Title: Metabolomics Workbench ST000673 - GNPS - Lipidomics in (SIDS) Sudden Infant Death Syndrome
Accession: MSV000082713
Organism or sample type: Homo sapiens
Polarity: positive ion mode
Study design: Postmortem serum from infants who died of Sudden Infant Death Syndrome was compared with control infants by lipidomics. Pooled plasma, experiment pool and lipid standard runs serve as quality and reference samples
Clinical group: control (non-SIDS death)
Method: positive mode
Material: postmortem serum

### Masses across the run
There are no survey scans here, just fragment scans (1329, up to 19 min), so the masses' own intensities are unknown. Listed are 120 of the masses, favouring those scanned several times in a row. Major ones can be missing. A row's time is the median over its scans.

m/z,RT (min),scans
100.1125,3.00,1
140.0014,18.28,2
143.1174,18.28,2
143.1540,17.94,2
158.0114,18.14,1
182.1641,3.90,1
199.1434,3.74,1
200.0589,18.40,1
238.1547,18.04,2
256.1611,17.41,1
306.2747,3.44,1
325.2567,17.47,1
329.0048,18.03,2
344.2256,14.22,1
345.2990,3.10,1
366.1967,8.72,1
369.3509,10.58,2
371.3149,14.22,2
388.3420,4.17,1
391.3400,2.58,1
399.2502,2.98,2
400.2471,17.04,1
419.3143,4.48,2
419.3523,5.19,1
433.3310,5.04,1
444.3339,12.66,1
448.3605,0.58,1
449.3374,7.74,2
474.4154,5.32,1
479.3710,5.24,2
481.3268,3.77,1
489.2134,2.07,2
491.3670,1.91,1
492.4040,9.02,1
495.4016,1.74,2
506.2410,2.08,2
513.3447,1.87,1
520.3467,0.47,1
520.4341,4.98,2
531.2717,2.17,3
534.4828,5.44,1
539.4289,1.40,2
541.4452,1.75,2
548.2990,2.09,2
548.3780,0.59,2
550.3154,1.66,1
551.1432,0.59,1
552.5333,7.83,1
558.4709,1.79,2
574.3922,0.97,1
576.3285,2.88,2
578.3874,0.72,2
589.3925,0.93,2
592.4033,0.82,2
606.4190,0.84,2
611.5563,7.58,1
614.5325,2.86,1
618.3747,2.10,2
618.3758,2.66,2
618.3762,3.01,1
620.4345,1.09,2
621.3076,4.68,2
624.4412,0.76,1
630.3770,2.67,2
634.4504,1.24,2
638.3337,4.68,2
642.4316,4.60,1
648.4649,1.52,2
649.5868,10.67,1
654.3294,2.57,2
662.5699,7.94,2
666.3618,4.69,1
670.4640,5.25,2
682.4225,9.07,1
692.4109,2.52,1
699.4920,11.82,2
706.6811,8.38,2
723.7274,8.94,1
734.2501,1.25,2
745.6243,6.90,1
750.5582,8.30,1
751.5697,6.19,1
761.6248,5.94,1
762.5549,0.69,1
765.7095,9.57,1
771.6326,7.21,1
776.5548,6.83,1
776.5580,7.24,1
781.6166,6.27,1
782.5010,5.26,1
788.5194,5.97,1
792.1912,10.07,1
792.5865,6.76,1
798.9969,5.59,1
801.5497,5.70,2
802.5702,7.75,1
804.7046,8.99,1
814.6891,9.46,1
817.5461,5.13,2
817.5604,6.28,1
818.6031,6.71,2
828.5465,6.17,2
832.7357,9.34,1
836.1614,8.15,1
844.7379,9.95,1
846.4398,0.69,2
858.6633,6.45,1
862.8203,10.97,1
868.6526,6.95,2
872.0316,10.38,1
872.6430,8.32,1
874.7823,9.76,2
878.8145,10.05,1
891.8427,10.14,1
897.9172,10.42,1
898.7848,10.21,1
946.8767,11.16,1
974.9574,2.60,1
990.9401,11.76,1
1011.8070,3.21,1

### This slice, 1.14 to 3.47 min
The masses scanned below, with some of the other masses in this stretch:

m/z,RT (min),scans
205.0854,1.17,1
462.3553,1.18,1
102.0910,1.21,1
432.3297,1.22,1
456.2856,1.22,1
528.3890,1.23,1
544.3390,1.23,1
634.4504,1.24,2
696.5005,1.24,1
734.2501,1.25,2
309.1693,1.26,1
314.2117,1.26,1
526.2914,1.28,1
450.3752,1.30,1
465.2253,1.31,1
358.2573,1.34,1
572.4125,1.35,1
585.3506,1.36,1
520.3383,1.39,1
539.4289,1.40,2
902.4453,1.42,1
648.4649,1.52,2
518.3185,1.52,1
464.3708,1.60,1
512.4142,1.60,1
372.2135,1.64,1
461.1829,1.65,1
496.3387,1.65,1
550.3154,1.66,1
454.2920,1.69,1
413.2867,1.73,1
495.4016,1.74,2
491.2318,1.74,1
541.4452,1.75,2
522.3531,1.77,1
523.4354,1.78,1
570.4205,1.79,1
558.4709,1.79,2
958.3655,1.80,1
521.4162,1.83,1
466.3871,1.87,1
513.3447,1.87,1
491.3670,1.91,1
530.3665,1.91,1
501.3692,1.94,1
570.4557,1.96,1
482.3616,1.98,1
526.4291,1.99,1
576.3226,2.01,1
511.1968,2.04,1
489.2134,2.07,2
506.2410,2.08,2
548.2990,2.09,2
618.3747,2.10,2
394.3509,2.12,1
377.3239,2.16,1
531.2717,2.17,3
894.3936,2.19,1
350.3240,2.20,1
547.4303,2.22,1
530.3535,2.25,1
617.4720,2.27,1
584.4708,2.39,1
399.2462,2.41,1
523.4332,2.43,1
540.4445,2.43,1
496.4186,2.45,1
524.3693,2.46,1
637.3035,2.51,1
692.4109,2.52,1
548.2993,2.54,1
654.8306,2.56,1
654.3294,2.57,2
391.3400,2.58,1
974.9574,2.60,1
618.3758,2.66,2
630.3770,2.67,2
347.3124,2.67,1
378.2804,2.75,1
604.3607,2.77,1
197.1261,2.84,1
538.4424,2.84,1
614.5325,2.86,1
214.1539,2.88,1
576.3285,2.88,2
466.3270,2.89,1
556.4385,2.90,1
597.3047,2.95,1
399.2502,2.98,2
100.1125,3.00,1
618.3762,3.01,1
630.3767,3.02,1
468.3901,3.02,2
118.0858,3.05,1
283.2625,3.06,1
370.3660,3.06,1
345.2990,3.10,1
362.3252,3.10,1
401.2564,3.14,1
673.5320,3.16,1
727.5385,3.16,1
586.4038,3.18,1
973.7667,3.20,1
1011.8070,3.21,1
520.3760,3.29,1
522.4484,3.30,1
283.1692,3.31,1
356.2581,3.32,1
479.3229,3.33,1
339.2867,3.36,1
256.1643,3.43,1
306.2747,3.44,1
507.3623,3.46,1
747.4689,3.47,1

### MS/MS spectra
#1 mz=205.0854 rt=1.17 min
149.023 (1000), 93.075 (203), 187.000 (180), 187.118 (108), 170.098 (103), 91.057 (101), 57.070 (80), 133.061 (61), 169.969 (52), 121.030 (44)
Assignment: The ion is C12H13O3+.
Fragment ions:
- m/z 149.023 C8H5O3+ loss of C4H8
- m/z 57.070 C4H9+
Structure candidates for C12H14O4 [M+H-H2O]+, most likely first:
- Diethyl phthalate, CCOC(=O)c1ccccc1C(=O)OCC 0.12
- Monobutyl phthalate, CCCCOC(=O)c1ccccc1C(=O)O 0.06
- something else 0.82

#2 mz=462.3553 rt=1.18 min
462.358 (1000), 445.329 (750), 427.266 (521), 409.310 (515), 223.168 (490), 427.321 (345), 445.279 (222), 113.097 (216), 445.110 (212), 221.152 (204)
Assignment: Tentative composition C28H48NO4+. This scan alone may not settle the call.

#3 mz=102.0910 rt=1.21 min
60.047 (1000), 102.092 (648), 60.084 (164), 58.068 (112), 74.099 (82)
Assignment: Tentative composition C5H12NO+.

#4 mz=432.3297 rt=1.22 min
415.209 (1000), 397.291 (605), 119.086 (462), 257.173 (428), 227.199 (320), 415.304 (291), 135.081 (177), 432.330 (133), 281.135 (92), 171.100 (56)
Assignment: Tentative composition C23H46NO6+.
Fragment ions:
- m/z 432.330 precursor
- m/z 415.304 C23H43O6+ loss of NH3
- m/z 257.173 C14H25O4+
- m/z 227.199 C14H27O2+
- m/z 135.081 C9H11O+
- m/z 119.086 C9H11+
Structure candidates for C23H42O6 [M+NH4]+, most likely first:
- CCCCCCCCC(=O)OCC(C)(C)COC(=O)CCCCCCCC(=O)O (in silico) 0.14
- something else 0.86

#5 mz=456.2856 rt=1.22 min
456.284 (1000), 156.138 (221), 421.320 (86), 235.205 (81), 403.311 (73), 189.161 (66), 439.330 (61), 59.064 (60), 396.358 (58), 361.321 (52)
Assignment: Small ions: 156.138 C9H18NO+. No confident formula. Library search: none.

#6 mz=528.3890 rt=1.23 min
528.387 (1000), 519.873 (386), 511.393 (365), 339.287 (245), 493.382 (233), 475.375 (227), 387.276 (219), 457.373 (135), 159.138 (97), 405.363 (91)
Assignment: Small ions: 159.138 C9H19O2+. No confident formula. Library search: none.

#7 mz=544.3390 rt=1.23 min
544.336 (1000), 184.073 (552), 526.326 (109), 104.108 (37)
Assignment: Fragments are those of a lysophosphatidylcholine. Mass fits LPC 20:4, C28H50NO7P, as [M+H]+. The chain is known only by its carbons and double bonds.
Fragment ions:
- m/z 544.336 precursor
- m/z 526.326 C28H49NO6P+ loss of H2O
- m/z 184.073 C5H15NO4P+
- m/z 104.108 C5H14NO+

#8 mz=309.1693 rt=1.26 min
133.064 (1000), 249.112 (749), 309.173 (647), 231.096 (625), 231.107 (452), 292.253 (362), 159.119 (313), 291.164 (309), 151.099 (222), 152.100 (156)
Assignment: No confident formula. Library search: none.

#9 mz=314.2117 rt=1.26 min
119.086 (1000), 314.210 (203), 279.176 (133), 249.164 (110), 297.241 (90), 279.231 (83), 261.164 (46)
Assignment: Losses from the precursor: H2O + NH3 to 279.176. Tentative formulas, best first: C20H28NO2+, score 0.69. Top candidate: [M+H]+ of C20H27NO2. Under C20H28NO2+: assigned ions: 261.164 C20H21+, 249.164 C19H21+, 119.086 C9H11+. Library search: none.

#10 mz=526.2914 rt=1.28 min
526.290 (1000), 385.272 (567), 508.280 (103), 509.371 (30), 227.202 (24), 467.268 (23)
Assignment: Lipid: LPE 22:6 (C27H44NO7P, [M+H]+).
Fragment ions:
- m/z 526.290 precursor
- m/z 508.280 C27H43NO6P+ loss of H2O
- m/z 385.272 C25H37O3+

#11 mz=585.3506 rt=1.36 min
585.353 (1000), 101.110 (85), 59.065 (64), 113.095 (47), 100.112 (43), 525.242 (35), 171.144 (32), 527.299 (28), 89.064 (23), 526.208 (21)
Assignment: Small ions: 100.112 C6H14N+. No confident formula. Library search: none.

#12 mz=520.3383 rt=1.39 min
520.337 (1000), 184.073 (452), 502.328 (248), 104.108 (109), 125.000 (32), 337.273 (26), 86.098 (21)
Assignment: Level 3: LPC 18:2 | C26H50NO7P | [M+H]+. The chain is known only by its carbons and double bonds.
Fragment ions:
- m/z 520.337 precursor
- m/z 502.328 C26H49NO6P+ loss of H2O
- m/z 337.273 C21H37O3+
- m/z 184.073 C5H15NO4P+
- m/z 125.000 C2H6O4P+
- m/z 104.108 C5H14NO+

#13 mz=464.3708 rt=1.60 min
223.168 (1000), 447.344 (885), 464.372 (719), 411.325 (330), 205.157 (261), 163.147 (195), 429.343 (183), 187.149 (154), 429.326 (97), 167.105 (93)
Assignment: The ion is C28H50NO4+.
Fragment ions:
- m/z 464.372 precursor
- m/z 447.344 C28H47O4+ loss of NH3
- m/z 411.325 C28H43O2+ loss of 2 H2O + NH3
- m/z 223.168 C14H23O2+
- m/z 187.149 C14H19+
- m/z 163.147 C12H19+

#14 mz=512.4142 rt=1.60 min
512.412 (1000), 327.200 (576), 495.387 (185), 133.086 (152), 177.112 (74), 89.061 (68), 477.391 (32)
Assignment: Likely formula C26H54O8 ([M+NH4]+, ion C26H58NO8+). Class: Organooxygen compounds.
Fragment ions:
- m/z 512.412 precursor
- m/z 495.387 C26H55O8+ loss of NH3
- m/z 327.200 C14H31O8+
- m/z 177.112 C8H17O4+
- m/z 133.086 C6H13O3+
Structure candidates for C26H54O8 [M+NH4]+, most likely first:
- Dodecylheptaglycol, CCCCCCCCCCCCOCCOCCOCCOCCOCCOCCOCCO 0.14
- CCCCCCCCCCC(C)OCCOCCOCCOCCOCCOCCOCCO (in silico) 0.07
- CCCCCCCC(CCCC)OCCOCCOCCOCCOCCOCCOCCO 0.06
- something else 0.73

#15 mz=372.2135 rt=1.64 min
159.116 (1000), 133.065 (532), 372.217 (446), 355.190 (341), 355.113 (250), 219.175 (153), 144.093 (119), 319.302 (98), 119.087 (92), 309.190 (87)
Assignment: Tentative composition C22H30NO4+.
Fragment ions:
- m/z 372.217 precursor
- m/z 355.190 C22H27O4+ loss of NH3
- m/z 219.175 C15H23O+
- m/z 159.116 C12H15+
- m/z 144.093 C11H12+•
- m/z 133.065 C9H9O+

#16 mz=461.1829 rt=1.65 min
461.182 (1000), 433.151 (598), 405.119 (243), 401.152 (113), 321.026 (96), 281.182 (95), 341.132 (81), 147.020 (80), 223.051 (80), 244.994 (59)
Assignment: Losses from the precursor: C2H4 to 433.151, C4H8 to 405.119. No confident formula. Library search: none.

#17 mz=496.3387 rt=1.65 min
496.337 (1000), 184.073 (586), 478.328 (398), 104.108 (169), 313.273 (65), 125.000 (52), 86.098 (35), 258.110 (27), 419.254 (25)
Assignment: LPC 16:0, C24H50NO7P, [M+H]+; lysophosphatidylcholine by its class-specific fragments.
Fragment ions:
- m/z 496.337 precursor
- m/z 478.328 C24H49NO6P+ loss of H2O
- m/z 419.254 C21H40O6P+
- m/z 313.273 C19H37O3+
- m/z 258.110 C8H21NO6P+
- m/z 184.073 C5H15NO4P+
- m/z 125.000 C2H6O4P+
- m/z 104.108 C5H14NO+

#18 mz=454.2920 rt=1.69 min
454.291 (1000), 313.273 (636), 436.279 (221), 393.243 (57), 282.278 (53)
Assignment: Level 3: LPE 16:0 | C21H44NO7P | [M+H]+.
Fragment ions:
- m/z 454.291 precursor
- m/z 313.273 C19H37O3+
- m/z 282.278 C18H36NO+

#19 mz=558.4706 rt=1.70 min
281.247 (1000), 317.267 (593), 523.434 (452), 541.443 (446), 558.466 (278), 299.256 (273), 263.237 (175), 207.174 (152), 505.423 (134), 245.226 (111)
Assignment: Tentative composition C32H64NO6+.
Fragment ions:
- m/z 558.466 precursor
- m/z 541.443 C32H61O6+ loss of NH3
- m/z 523.434 C32H59O5+ loss of H2O + NH3
- m/z 505.423 C32H57O4+ loss of 2 H2O + NH3
- m/z 317.267 C18H37O4+
- m/z 281.247 C18H33O2+
- m/z 263.237 C18H31O+
- m/z 245.226 C18H29+
- m/z 207.174 C14H23O+

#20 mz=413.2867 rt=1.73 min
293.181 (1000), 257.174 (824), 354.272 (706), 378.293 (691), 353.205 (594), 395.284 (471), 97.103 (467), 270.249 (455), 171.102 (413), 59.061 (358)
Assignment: Small ions: 59.061 C2H7N2+. No confident formula. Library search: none.

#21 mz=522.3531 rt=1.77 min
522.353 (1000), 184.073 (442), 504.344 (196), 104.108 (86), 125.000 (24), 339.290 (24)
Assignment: lysophosphatidylcholine; LPC 18:1; C26H52NO7P; [M+H]+.
Fragment ions:
- m/z 522.353 precursor
- m/z 504.344 C26H51NO6P+ loss of H2O
- m/z 339.290 C21H39O3+
- m/z 184.073 C5H15NO4P+
- m/z 125.000 C2H6O4P+
- m/z 104.108 C5H14NO+

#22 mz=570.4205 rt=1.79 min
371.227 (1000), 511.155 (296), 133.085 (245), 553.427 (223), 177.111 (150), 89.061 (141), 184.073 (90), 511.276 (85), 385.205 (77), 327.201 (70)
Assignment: Tentative composition C28H60NO10+.
Fragment ions:
- m/z 385.205 C16H33O10+
- m/z 371.227 C16H35O9+
- m/z 327.201 C14H31O8+
- m/z 177.111 C8H17O4+
- m/z 133.085 C6H13O3+
Structure candidates for C28H56O10 [M+NH4]+, most likely first:
- CCCCCCCCCCCC(=O)OCCOCCOCCOCCOCCOCCOCCOCCO 0.20
- something else 0.80

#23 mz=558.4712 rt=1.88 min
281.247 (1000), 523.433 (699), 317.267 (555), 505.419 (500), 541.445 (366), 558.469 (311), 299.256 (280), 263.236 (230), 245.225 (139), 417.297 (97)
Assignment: Tentative composition C32H64NO6+.
Fragment ions:
- m/z 558.469 precursor
- m/z 541.445 C32H61O6+ loss of NH3
- m/z 523.433 C32H59O5+ loss of H2O + NH3
- m/z 317.267 C18H37O4+
- m/z 299.256 C18H35O3+
- m/z 281.247 C18H33O2+
- m/z 263.236 C18H31O+
- m/z 245.225 C18H29+

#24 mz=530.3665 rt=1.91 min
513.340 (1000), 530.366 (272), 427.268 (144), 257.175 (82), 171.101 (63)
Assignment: Likely formula C28H48O8 ([M+NH4]+, ion C28H52NO8+).
Fragment ions:
- m/z 530.366 precursor
- m/z 513.340 C28H49O8+ loss of NH3
- m/z 427.268 C23H39O7+
- m/z 257.175 C14H25O4+
- m/z 171.101 C9H15O3+
Structure candidates for C28H48O8 [M+NH4]+, most likely first:
- CC1(C)COC(=O)CCCCCCCC(=O)OCC(C)(C)COC(=O)CCCCCCCC(=O)OC1 (in silico) 0.14
- something else 0.86

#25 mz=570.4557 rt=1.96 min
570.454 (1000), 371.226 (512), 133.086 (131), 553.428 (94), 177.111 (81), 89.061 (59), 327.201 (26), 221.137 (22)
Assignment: Likely formula C29H60O9 ([M+NH4]+, ion C29H64NO9+). Class: Organooxygen compounds.
Fragment ions:
- m/z 570.454 precursor
- m/z 553.428 C29H61O9+ loss of NH3
- m/z 371.226 C16H35O9+
- m/z 327.201 C14H31O8+
- m/z 221.137 C10H21O5+
- m/z 177.111 C8H17O4+
- m/z 133.086 C6H13O3+
Structure candidates for C29H60O9 [M+NH4]+, most likely first:
- CCCCCCCCCCCC(C)OCCOCCOCCOCCOCCOCCOCCOCCO 0.23
- CCCCCCCCCCCCCOCCOCCOCCOCCOCCOCCOCCOCCO 0.06
- CCCCCCC(CCCCCC)OCCOCCOCCOCCOCCOCCOCCOCCO (in silico) 0.03
- something else 0.68

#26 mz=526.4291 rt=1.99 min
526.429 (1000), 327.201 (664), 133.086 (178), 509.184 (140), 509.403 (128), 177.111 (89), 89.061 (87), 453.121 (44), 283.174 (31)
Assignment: Likely formula C27H56O8 ([M+NH4]+, ion C27H60NO8+). Class: Organooxygen compounds.
Fragment ions:
- m/z 526.429 precursor
- m/z 509.403 C27H57O8+ loss of NH3
- m/z 327.201 C14H31O8+
- m/z 283.174 C12H27O7+

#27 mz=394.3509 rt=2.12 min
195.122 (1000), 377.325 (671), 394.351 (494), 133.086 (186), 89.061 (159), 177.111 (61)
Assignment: Likely formula C21H44O5 ([M+NH4]+, ion C21H48NO5+). Class: Organooxygen compounds.
Fragment ions:
- m/z 394.351 precursor
- m/z 377.325 C21H45O5+ loss of NH3
- m/z 195.122 C8H19O5+
Structure candidates for C21H44O5 [M+NH4]+, most likely first:
- 2-[2-[2-(2-tridecoxyethoxy)ethoxy]ethoxy]ethanol, CCCCCCCCCCCCCOCCOCCOCCOCCO 0.26
- 2-[2-[2-[2-(11-methyldodecoxy)ethoxy]ethoxy]ethoxy]ethanol, CC(C)CCCCCCCCCCOCCOCCOCCOCCO 0.03
- something else 0.71

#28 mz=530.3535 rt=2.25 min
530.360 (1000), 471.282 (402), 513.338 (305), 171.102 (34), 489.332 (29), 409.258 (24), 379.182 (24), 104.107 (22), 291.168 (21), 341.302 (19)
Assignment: Losses from the precursor: C3H9N to 471.282. Small ions: 171.102 C9H15O3+, 104.107 C5H14NO+. No confident formula. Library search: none.

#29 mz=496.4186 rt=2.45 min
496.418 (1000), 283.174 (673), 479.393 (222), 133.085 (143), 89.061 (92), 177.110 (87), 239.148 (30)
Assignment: Likely formula C26H54O7 ([M+NH4]+, ion C26H58NO7+). Class: Organooxygen compounds.
Fragment ions:
- m/z 496.418 precursor
- m/z 479.393 C26H55O7+ loss of NH3
- m/z 283.174 C12H27O7+
- m/z 239.148 C10H23O6+

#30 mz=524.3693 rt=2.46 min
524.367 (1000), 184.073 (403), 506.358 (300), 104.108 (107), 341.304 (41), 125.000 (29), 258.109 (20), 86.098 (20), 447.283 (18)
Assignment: [M+H]+ of LPC 18:0, C26H54NO7P (rule-based lipid annotation).
Fragment ions:
- m/z 524.367 precursor
- m/z 506.358 C26H53NO6P+ loss of H2O
- m/z 341.304 C21H41O3+
- m/z 258.109 C8H21NO6P+
- m/z 184.073 C5H15NO4P+
- m/z 125.000 C2H6O4P+

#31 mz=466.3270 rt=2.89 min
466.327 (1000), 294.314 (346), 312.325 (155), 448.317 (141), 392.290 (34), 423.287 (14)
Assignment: Likely formula C23H48NO6P ([M+H]+, ion C23H49NO6P+). Class: Glycerophospholipids.
Fragment ions:
- m/z 466.327 precursor
- m/z 448.317 C23H47NO5P+ loss of H2O
- m/z 423.287 C21H44O6P+ loss of C2H5N
- m/z 392.290 C20H43NO4P+ loss of C3H6O2
- m/z 312.325 C20H42NO+
- m/z 294.314 C20H40N+

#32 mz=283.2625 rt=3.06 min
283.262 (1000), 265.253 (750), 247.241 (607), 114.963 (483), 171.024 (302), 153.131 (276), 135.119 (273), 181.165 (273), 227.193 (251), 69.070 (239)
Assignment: The ion is C18H35O2+.

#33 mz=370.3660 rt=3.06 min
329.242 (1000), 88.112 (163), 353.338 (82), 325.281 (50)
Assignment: The ion is C23H48NO2+. This scan alone may not settle the call. Some main peaks are unassigned, so the spectrum may be mixed.

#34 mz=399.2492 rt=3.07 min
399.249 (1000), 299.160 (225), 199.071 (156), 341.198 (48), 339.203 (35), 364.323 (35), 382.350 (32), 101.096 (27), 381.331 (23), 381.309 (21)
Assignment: Tentatively Tri(butoxyethyl)phosphate, CCCCOCCOP(=O)(OCCOCCCC)OCCOCCCC (C18H39O7P, [M+H]+).

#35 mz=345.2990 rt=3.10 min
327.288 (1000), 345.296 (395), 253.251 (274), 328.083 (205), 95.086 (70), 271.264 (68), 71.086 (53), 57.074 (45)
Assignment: Likely formula C20H40O4 ([M+H]+, ion C20H41O4+). Class: Glycerolipids. This scan alone may not settle the call.
Fragment ions:
- m/z 345.296 precursor
- m/z 327.288 C20H39O3+ loss of H2O
- m/z 95.086 C7H11+
- m/z 71.086 C5H11+

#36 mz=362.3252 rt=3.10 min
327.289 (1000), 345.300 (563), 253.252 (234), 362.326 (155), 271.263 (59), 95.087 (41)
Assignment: Elutes with scan 35, and the two masses fit one molecule, C20H40O4, as [M+H]+ there and [M+NH4]+ here. Likely the lipid MG 17:0 (C20H40O4, [M+NH4]+).
Fragment ions:
- m/z 362.326 precursor
- m/z 345.300 C20H41O4+ loss of NH3
- m/z 327.289 C20H39O3+ loss of H2O + NH3
- m/z 271.263 C17H35O2+ loss of C3H9NO2
- m/z 253.252 C17H33O+

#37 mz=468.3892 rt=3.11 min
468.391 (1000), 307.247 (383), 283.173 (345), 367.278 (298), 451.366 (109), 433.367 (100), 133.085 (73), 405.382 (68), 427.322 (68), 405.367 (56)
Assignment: The ion is C24H54NO7+. This scan alone may not settle the call.

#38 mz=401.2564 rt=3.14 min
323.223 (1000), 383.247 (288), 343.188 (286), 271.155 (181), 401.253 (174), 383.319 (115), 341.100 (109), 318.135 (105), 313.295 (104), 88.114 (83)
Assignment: Losses from the precursor: H2O to 383.247. Tentative formulas, best first: C27H33N2O+, score 0.61. Top candidate: [M+H]+ of C27H32N2O. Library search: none.

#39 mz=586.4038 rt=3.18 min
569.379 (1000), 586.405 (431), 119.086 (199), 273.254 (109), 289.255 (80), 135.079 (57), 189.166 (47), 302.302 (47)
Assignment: Losses from the precursor: NH3 to 569.379. Small ions: 119.086 C9H11+. No confident formula. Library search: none.

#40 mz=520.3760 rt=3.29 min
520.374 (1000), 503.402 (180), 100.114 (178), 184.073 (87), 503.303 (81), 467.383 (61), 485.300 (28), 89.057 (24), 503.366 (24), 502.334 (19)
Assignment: Tentative composition C27H55NO6P+.

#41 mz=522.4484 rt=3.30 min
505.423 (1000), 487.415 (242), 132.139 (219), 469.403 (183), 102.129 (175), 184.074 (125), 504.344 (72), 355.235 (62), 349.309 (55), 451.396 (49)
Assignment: Losses from the precursor: NH3 to 505.423. Tentative formulas, best first: C32H60NO4+, score 0.46. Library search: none.

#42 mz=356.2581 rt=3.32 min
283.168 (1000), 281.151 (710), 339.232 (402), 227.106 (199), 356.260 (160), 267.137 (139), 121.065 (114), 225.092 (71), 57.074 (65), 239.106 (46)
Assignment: The ion is C23H34NO2+.
Fragment ions:
- m/z 356.260 precursor
- m/z 339.232 C23H31O2+ loss of NH3
- m/z 283.168 C19H23O2+ loss of C4H11N
- m/z 227.106 C15H15O2+
- m/z 121.065 C8H9O+

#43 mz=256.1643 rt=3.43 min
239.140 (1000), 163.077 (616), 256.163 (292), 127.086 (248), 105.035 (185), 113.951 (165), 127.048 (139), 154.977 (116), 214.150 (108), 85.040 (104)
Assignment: Small ions: 85.040 C3H5N2O+. No confident formula. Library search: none.

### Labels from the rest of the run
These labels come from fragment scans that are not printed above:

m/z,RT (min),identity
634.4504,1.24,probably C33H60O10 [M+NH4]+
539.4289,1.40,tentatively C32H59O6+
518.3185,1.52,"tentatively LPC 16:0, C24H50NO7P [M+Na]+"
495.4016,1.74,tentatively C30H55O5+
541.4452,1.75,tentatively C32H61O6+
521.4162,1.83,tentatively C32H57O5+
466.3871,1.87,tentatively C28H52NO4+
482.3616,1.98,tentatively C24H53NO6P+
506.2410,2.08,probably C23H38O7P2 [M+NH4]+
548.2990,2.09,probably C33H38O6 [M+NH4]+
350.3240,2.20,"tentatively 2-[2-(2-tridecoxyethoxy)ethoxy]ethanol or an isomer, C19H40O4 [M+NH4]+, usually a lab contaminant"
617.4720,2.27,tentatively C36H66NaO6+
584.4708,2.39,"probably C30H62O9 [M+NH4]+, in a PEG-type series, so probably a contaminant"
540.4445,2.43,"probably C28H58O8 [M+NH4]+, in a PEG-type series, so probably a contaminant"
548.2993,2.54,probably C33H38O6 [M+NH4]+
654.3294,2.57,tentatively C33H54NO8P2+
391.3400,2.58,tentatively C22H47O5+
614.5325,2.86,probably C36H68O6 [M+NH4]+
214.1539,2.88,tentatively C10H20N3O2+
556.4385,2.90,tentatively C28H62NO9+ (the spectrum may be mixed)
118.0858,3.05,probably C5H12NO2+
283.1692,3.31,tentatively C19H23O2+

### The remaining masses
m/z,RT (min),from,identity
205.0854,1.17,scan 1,C12H13O3+
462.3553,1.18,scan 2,tentatively C28H48NO4+
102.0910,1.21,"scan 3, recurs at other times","tentatively C5H12NO+ (perhaps background, or a peak's tail)"
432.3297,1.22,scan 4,tentatively C23H46NO6+
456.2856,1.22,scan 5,unlabelled
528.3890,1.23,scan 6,unlabelled
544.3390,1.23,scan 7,"LPC 20:4, C28H50NO7P [M+H]+"
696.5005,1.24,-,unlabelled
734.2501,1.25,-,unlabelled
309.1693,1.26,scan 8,unlabelled
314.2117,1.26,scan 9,unlabelled
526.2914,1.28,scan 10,"LPE 22:6, C27H44NO7P [M+H]+"
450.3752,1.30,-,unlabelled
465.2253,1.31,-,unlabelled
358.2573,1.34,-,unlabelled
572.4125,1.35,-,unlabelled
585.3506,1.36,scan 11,unlabelled
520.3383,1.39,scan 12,"LPC 18:2, C26H50NO7P [M+H]+"
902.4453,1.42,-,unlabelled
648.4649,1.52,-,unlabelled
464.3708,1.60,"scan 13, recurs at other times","C28H50NO4+ (perhaps background, or a peak's tail)"
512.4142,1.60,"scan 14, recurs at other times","probably C26H54O8 [M+NH4]+ (perhaps background, or a peak's tail)"
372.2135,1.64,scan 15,tentatively C22H30NO4+
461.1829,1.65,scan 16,unlabelled
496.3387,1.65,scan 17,"LPC 16:0, C24H50NO7P [M+H]+"
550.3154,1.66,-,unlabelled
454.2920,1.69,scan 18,"LPE 16:0, C21H44NO7P [M+H]+"
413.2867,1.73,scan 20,unlabelled
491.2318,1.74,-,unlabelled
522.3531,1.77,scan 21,"LPC 18:1, C26H52NO7P [M+H]+"
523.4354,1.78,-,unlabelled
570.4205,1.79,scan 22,tentatively C28H60NO10+
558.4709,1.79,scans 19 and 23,tentatively C32H64NO6+
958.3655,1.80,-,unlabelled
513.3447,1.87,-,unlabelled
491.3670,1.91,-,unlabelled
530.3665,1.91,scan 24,probably C28H48O8 [M+NH4]+
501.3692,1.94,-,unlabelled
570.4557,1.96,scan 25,probably C29H60O9 [M+NH4]+
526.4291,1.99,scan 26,probably C27H56O8 [M+NH4]+
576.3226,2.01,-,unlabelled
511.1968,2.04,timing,probably [M+Na]+ of the molecule that gives 506.2410 (C23H38O7P2)
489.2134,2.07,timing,probably [M+H]+ of the molecule that gives 506.2410 (C23H38O7P2)
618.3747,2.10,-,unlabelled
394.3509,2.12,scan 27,probably C21H44O5 [M+NH4]+
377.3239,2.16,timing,probably [M+H]+ of the molecule that gives 394.3509 (C21H44O5)
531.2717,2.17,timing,probably [M+H]+ of the molecule that gives 548.2990 (C33H38O6)
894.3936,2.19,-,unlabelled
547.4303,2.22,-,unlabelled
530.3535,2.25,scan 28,unlabelled
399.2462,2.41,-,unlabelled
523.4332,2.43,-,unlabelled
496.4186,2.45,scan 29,"probably C26H54O7 [M+NH4]+, in a PEG-type series, so probably a contaminant"
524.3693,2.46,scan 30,"LPC 18:0, C26H54NO7P [M+H]+"
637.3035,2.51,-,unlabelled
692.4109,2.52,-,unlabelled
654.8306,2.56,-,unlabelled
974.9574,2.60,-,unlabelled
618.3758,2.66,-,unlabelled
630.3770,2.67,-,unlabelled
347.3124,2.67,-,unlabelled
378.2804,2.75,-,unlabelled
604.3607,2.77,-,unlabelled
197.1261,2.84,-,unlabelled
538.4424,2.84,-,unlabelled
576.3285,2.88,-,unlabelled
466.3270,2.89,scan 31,probably C23H48NO6P [M+H]+
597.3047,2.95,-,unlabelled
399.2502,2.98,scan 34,"tentatively Tri(butoxyethyl)phosphate, C18H39O7P [M+H]+, usually a lab contaminant"
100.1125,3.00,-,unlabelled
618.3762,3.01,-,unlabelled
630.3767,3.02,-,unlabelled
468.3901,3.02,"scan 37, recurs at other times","probably C24H54NO7+ (perhaps background, or a peak's tail)"
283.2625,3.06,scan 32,probably C18H35O2+
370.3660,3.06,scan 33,probably C23H48NO2+ (the spectrum may be mixed)
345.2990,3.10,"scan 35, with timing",probably [M+H]+ of the molecule that gives 362.3252 (likely MG 17:0)
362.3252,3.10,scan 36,"likely MG 17:0, C20H40O4 [M+NH4]+"
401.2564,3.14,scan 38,unlabelled
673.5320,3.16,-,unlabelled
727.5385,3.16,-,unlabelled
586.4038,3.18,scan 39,unlabelled
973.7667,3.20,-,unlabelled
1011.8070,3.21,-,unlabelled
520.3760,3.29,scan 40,tentatively C27H55NO6P+
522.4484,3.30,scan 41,unlabelled
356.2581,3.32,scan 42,C23H34NO2+
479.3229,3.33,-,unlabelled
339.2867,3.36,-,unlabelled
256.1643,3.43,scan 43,unlabelled
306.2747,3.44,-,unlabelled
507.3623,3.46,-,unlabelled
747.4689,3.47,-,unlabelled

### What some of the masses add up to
- At 2.08 min, 3 masses probably come from one molecule, C23H38O7P2: 506.2410 [M+NH4]+, 489.2134 [M+H]+ and 511.1968 [M+Na]+.
- At 2.09 min, 2 masses probably come from one molecule, C33H38O6: 548.2990 [M+NH4]+ and 531.2717 [M+H]+.
- At 2.12 min, 2 masses probably come from one molecule, C21H44O5: 394.3509 [M+NH4]+ and 377.3239 [M+H]+.
- At 3.10 min, 2 masses probably come from one molecule, likely MG 17:0 (C20H40O4): 362.3252 [M+NH4]+ and 345.2990 [M+H]+.